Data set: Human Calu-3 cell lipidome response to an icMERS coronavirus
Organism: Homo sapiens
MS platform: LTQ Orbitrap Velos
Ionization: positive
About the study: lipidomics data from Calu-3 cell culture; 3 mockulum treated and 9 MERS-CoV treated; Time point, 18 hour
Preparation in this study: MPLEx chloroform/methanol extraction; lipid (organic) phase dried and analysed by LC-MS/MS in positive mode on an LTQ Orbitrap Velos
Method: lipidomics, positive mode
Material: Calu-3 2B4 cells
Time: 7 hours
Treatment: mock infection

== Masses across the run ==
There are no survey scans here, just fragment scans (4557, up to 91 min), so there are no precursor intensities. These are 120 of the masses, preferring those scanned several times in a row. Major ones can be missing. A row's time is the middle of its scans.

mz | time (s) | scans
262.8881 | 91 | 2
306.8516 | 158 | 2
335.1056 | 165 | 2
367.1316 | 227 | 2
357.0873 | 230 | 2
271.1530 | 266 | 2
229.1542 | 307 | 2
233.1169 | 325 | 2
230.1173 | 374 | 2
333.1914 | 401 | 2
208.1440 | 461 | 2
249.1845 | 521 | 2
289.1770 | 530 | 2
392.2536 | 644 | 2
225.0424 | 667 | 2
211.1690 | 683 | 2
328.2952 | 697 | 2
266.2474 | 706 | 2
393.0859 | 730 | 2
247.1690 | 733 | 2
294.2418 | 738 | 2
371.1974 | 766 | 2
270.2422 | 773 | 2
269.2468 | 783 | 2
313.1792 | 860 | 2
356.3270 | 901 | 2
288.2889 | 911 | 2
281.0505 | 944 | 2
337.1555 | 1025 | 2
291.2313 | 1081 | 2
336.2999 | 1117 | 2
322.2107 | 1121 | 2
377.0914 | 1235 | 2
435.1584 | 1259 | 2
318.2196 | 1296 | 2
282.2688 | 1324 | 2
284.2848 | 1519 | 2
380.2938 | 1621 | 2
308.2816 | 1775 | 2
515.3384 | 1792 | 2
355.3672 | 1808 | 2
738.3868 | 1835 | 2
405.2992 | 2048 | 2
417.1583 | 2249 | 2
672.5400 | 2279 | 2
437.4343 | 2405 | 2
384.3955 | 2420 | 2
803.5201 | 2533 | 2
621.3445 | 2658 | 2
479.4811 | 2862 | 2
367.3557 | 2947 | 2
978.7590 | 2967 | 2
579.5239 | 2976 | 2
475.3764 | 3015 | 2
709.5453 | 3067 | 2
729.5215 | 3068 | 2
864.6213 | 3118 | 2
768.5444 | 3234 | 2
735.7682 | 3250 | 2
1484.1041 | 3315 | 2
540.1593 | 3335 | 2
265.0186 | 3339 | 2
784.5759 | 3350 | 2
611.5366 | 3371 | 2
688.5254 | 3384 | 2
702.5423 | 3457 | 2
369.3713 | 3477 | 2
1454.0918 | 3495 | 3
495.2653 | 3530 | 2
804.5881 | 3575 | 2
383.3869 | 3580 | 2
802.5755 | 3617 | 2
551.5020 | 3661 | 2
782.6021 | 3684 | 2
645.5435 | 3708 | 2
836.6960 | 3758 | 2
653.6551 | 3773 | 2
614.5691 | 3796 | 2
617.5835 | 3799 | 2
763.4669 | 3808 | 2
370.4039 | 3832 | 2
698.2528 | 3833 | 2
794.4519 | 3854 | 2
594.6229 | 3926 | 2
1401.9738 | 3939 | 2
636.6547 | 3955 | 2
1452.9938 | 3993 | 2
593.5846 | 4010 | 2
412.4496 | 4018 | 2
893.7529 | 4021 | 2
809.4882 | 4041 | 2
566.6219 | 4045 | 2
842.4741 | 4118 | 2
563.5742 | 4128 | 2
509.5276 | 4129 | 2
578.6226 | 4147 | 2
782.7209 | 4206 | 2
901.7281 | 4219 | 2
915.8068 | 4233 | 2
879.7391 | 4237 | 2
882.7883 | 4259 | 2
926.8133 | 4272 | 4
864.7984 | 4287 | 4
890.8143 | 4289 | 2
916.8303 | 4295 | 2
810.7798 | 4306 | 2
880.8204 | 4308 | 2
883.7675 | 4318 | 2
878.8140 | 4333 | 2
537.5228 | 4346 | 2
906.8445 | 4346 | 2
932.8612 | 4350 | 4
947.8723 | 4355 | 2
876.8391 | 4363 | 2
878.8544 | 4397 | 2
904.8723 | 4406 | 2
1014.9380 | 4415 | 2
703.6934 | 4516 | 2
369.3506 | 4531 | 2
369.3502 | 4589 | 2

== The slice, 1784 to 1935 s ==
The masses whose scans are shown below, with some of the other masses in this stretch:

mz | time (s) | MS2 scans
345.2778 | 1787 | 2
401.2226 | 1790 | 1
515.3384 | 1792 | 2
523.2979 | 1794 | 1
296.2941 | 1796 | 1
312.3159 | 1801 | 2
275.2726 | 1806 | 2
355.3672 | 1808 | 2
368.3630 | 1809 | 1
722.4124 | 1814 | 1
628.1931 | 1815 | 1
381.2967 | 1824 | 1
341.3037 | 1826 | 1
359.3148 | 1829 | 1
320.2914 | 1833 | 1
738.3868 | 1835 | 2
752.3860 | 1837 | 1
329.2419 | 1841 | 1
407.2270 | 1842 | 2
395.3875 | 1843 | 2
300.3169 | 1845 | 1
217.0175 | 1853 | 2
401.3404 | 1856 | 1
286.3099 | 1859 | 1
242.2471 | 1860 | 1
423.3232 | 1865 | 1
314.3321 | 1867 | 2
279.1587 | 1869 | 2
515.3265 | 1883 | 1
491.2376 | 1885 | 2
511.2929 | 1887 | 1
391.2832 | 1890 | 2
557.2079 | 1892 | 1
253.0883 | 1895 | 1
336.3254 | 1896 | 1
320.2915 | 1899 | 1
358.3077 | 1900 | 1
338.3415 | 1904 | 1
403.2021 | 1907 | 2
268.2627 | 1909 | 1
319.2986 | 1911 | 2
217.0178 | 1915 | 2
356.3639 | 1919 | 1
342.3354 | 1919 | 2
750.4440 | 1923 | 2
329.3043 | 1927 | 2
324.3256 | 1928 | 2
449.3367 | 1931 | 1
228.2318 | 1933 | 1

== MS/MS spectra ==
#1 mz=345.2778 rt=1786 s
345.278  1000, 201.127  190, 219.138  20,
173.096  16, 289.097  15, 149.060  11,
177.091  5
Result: Composition C23H37O2+; not identified further.
Assigned peaks: 149.060 = C9H9O2+ loss of C14H28; 173.096 = C12H13O+ loss of C11H24O; 201.127 = C14H17O+ loss of C9H20O; 219.138 = C14H19O2+ loss of C9H18; 345.278 = C23H37O2+ (precursor)

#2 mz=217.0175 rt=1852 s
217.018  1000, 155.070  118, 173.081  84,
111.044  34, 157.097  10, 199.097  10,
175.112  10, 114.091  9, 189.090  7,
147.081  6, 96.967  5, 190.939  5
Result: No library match. No formula scored well. By mass alone: 111.044 C6H7O2+.

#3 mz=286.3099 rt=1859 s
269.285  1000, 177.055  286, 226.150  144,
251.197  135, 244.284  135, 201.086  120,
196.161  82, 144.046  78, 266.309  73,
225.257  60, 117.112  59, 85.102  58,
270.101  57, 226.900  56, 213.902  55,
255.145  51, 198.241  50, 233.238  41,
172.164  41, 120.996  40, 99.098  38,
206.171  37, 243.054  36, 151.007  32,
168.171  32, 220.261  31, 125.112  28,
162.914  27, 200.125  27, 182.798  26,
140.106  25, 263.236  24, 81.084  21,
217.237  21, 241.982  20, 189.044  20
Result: Ion formula probably C18H40NO+.

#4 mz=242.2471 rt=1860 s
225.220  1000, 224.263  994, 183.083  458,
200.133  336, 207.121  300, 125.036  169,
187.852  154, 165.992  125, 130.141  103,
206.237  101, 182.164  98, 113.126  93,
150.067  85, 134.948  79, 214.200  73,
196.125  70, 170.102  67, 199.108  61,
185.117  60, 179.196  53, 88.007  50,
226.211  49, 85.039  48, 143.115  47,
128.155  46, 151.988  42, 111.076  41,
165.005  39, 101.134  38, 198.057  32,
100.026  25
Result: Ion formula probably C15H32NO+. Some main peaks are unassigned, so the spectrum may be mixed.

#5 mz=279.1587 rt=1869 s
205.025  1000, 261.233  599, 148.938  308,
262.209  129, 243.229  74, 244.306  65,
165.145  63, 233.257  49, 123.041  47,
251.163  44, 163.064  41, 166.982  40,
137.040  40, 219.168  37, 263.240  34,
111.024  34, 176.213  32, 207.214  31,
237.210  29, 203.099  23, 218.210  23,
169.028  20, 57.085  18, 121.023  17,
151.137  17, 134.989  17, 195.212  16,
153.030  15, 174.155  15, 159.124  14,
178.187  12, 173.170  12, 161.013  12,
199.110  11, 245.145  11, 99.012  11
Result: Composition C16H23O4+; not identified further. This scan alone may not settle the call. Some main peaks are unassigned, so the spectrum may be mixed.

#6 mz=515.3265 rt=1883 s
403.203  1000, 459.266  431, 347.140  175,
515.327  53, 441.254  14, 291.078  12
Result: Likely formula C31H47O4P ([M+H]+, ion C31H48O4P+).
Assigned peaks: 347.140 = C19H24O4P+ loss of C12H24; 403.203 = C23H32O4P+ loss of C8H16; 459.266 = C27H40O4P+ loss of C4H8; 515.327 = C31H48O4P+ (precursor)

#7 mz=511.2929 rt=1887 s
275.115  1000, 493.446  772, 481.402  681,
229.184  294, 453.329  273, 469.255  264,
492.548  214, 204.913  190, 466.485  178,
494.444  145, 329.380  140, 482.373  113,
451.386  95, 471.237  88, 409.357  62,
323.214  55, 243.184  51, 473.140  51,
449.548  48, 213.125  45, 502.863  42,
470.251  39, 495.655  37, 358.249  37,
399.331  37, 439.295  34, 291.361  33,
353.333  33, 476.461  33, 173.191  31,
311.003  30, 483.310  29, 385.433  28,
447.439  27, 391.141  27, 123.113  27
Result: Ion formula probably C29H45NaO4P+. Another ion of the same compound would help confirm this. Some main peaks are unassigned, so the spectrum may be mixed.

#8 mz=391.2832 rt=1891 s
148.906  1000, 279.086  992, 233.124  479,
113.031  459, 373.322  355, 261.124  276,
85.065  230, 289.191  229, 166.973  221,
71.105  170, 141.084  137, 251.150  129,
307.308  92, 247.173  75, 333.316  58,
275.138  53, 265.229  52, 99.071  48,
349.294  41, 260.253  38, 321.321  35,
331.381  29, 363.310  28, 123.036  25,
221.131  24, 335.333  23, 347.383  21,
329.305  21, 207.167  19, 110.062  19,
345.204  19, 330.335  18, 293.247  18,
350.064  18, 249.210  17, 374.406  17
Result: Ion formula probably C24H39O4+. Some main peaks are unassigned, so the spectrum may be mixed.

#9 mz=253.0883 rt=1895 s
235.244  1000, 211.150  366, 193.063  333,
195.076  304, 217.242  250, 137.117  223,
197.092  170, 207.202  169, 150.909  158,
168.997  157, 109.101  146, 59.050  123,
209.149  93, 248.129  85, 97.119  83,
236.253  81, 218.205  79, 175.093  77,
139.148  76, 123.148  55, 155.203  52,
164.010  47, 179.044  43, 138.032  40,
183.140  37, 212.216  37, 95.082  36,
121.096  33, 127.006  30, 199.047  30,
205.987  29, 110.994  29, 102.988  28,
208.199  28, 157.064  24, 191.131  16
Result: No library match. No formula scored well. By mass alone: 109.101 C8H13+.

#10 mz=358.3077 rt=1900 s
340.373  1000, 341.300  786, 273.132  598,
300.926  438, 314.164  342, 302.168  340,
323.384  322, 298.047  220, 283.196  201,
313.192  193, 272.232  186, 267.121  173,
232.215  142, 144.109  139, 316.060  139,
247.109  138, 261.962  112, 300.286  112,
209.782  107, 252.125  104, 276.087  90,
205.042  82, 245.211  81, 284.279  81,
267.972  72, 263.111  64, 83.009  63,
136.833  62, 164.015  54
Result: Composition C22H41NNaO+; not identified further. Another ion of the same compound would help confirm this. Some main peaks are unassigned, so the spectrum may be mixed.

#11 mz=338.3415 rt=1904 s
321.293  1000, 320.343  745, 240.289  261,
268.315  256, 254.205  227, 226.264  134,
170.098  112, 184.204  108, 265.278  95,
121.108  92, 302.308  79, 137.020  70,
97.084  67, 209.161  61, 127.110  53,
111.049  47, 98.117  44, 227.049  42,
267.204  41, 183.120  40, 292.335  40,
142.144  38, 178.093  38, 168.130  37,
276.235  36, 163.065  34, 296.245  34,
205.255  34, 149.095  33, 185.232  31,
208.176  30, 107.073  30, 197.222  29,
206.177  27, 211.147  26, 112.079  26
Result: Ion formula probably C22H44NO+. This scan alone may not settle the call. Some main peaks are unassigned, so the spectrum may be mixed.

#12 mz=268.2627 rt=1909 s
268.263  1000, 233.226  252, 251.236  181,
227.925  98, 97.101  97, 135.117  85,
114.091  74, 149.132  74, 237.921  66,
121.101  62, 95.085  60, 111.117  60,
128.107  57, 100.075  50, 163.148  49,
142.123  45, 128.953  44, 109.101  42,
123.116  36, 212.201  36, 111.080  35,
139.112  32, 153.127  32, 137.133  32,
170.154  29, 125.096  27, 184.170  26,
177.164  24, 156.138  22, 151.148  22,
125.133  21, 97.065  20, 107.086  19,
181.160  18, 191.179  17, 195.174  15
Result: A weak lead: FA 17:1 amide, C17H33NO, [M+H]+.
Assigned peaks: 95.085 = C7H11+ loss of C10H23NO; 97.065 = C6H9O+ loss of C11H25N; 97.101 = C7H13+ loss of C10H21NO; 100.075 = C5H10NO+ loss of C12H24; 107.086 = C8H11+; 109.101 = C8H13+ loss of C9H21NO; 111.080 = C7H11O+ loss of C10H23N; 111.117 = C8H15+ loss of C9H19NO; 114.091 = C6H12NO+ loss of C11H22; 121.101 = C9H13+; 123.116 = C9H15+ loss of C8H19NO; 125.096 = C8H13O+ loss of C9H21N; 125.133 = C9H17+ loss of C8H17NO; 128.107 = C7H14NO+ loss of C10H20; 135.117 = C10H15+; 137.133 = C10H17+ loss of C7H17NO; 139.112 = C9H15O+ loss of C8H19N; 142.123 = C8H16NO+ loss of C9H18; 151.148 = C11H19+ loss of C6H15NO; 153.127 = C10H17O+ loss of C7H17N; 156.138 = C9H18NO+ loss of C8H16; 170.154 = C10H20NO+ loss of C7H14; 184.170 = C11H22NO+ loss of C6H12; 191.179 = C14H23+; 195.174 = C13H23O+ loss of C4H11N; 212.201 = C13H26NO+ loss of C4H8; 233.226 = C17H29+ loss of H2O + NH3; 251.236 = C17H31O+ loss of NH3; 268.263 = C17H34NO+ (precursor)

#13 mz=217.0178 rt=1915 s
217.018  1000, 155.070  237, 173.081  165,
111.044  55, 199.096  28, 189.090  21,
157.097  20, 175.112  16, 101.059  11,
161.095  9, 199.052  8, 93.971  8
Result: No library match. No formula scored well. By mass alone: 111.044 C6H7O2+.

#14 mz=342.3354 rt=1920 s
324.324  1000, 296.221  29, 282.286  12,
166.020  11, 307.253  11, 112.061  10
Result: Ion formula probably C21H44NO2+.

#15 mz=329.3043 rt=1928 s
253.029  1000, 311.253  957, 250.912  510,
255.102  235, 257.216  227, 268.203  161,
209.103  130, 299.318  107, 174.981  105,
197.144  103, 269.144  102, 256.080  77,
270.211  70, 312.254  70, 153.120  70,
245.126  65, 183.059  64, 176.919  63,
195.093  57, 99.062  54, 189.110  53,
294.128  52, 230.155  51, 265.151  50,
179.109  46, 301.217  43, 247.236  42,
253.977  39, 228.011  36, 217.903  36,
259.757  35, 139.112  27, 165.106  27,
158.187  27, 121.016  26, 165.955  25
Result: Ion formula probably C20H41O3+. This scan alone may not settle the call. Some main peaks are unassigned, so the spectrum may be mixed.

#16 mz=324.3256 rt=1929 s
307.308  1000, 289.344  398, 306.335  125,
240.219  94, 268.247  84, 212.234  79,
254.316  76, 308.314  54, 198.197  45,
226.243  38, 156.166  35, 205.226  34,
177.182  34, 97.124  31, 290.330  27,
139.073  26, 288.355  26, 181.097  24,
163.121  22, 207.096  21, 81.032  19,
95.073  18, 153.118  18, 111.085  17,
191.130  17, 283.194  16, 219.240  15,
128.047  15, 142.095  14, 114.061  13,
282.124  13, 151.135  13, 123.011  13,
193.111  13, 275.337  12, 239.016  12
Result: Composition C21H42NO+; not identified further. This scan alone may not settle the call. Some main peaks are unassigned, so the spectrum may be mixed.

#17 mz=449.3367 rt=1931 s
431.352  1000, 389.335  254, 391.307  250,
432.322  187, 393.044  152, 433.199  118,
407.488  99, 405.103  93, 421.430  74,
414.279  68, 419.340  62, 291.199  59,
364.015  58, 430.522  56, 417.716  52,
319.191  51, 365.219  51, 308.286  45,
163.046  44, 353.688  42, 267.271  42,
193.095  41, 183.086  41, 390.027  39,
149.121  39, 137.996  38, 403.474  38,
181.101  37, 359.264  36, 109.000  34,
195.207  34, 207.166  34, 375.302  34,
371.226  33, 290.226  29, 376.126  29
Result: Ion formula probably C26H45N2O4+. This scan alone may not settle the call. Some main peaks are unassigned, so the spectrum may be mixed.

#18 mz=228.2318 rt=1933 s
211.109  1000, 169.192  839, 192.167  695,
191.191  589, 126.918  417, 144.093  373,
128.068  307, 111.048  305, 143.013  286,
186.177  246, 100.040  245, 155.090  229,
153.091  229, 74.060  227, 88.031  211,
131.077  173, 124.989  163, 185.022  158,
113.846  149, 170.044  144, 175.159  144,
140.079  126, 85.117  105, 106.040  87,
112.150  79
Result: Ion formula probably C14H30NO+. This scan alone may not settle the call. Some main peaks are unassigned, so the spectrum may be mixed.

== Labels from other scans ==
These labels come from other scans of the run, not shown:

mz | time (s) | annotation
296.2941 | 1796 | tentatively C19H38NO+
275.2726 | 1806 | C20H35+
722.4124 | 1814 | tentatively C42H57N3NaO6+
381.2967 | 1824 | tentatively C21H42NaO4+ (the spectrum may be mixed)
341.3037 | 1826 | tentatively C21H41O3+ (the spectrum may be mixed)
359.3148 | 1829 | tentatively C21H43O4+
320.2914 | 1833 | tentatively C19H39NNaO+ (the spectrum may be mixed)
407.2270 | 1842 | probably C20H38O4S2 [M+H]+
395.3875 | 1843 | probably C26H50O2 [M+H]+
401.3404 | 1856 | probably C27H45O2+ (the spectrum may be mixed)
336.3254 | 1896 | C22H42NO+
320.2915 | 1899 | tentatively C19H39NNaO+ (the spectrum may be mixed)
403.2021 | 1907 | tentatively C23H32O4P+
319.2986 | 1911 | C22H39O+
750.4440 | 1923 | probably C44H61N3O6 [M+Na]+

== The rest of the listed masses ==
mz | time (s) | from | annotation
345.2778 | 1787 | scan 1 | C23H37O2+
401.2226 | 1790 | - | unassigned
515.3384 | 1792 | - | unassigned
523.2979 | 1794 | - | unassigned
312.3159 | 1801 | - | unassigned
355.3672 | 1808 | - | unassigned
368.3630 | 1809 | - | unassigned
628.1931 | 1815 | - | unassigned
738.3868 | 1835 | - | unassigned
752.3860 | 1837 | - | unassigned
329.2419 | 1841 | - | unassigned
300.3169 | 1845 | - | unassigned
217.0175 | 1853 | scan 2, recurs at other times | unassigned (perhaps background, or a peak's tail)
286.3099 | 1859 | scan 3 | tentatively C18H40NO+
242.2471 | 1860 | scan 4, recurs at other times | tentatively C15H32NO+ (the spectrum may be mixed) (perhaps background, or a peak's tail)
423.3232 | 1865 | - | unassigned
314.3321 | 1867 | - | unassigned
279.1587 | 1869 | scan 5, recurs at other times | probably C16H23O4+ (the spectrum may be mixed) (perhaps background, or a peak's tail)
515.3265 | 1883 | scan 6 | probably C31H47O4P [M+H]+
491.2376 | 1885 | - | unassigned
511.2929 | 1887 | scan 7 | tentatively C29H45NaO4P+ (the spectrum may be mixed)
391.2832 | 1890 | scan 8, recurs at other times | tentatively C24H39O4+ (the spectrum may be mixed) (perhaps background, or a peak's tail)
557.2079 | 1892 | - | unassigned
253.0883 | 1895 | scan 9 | unassigned
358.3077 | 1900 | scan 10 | probably C22H41NNaO+ (the spectrum may be mixed)
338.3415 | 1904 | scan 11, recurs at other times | tentatively C22H44NO+ (the spectrum may be mixed) (perhaps background, or a peak's tail)
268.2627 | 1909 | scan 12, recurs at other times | tentatively FA 17:1 amide, C17H33NO [M+H]+, usually a lab contaminant (perhaps background, or a peak's tail)
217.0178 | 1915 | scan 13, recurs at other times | unassigned (perhaps background, or a peak's tail)
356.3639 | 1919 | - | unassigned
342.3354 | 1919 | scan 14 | tentatively C21H44NO2+
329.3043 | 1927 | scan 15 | tentatively C20H41O3+ (the spectrum may be mixed)
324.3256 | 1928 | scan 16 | probably C21H42NO+ (the spectrum may be mixed)
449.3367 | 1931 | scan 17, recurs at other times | tentatively C26H45N2O4+ (the spectrum may be mixed) (perhaps background, or a peak's tail)
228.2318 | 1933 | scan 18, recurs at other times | tentatively C14H30NO+ (the spectrum may be mixed) (perhaps background, or a peak's tail)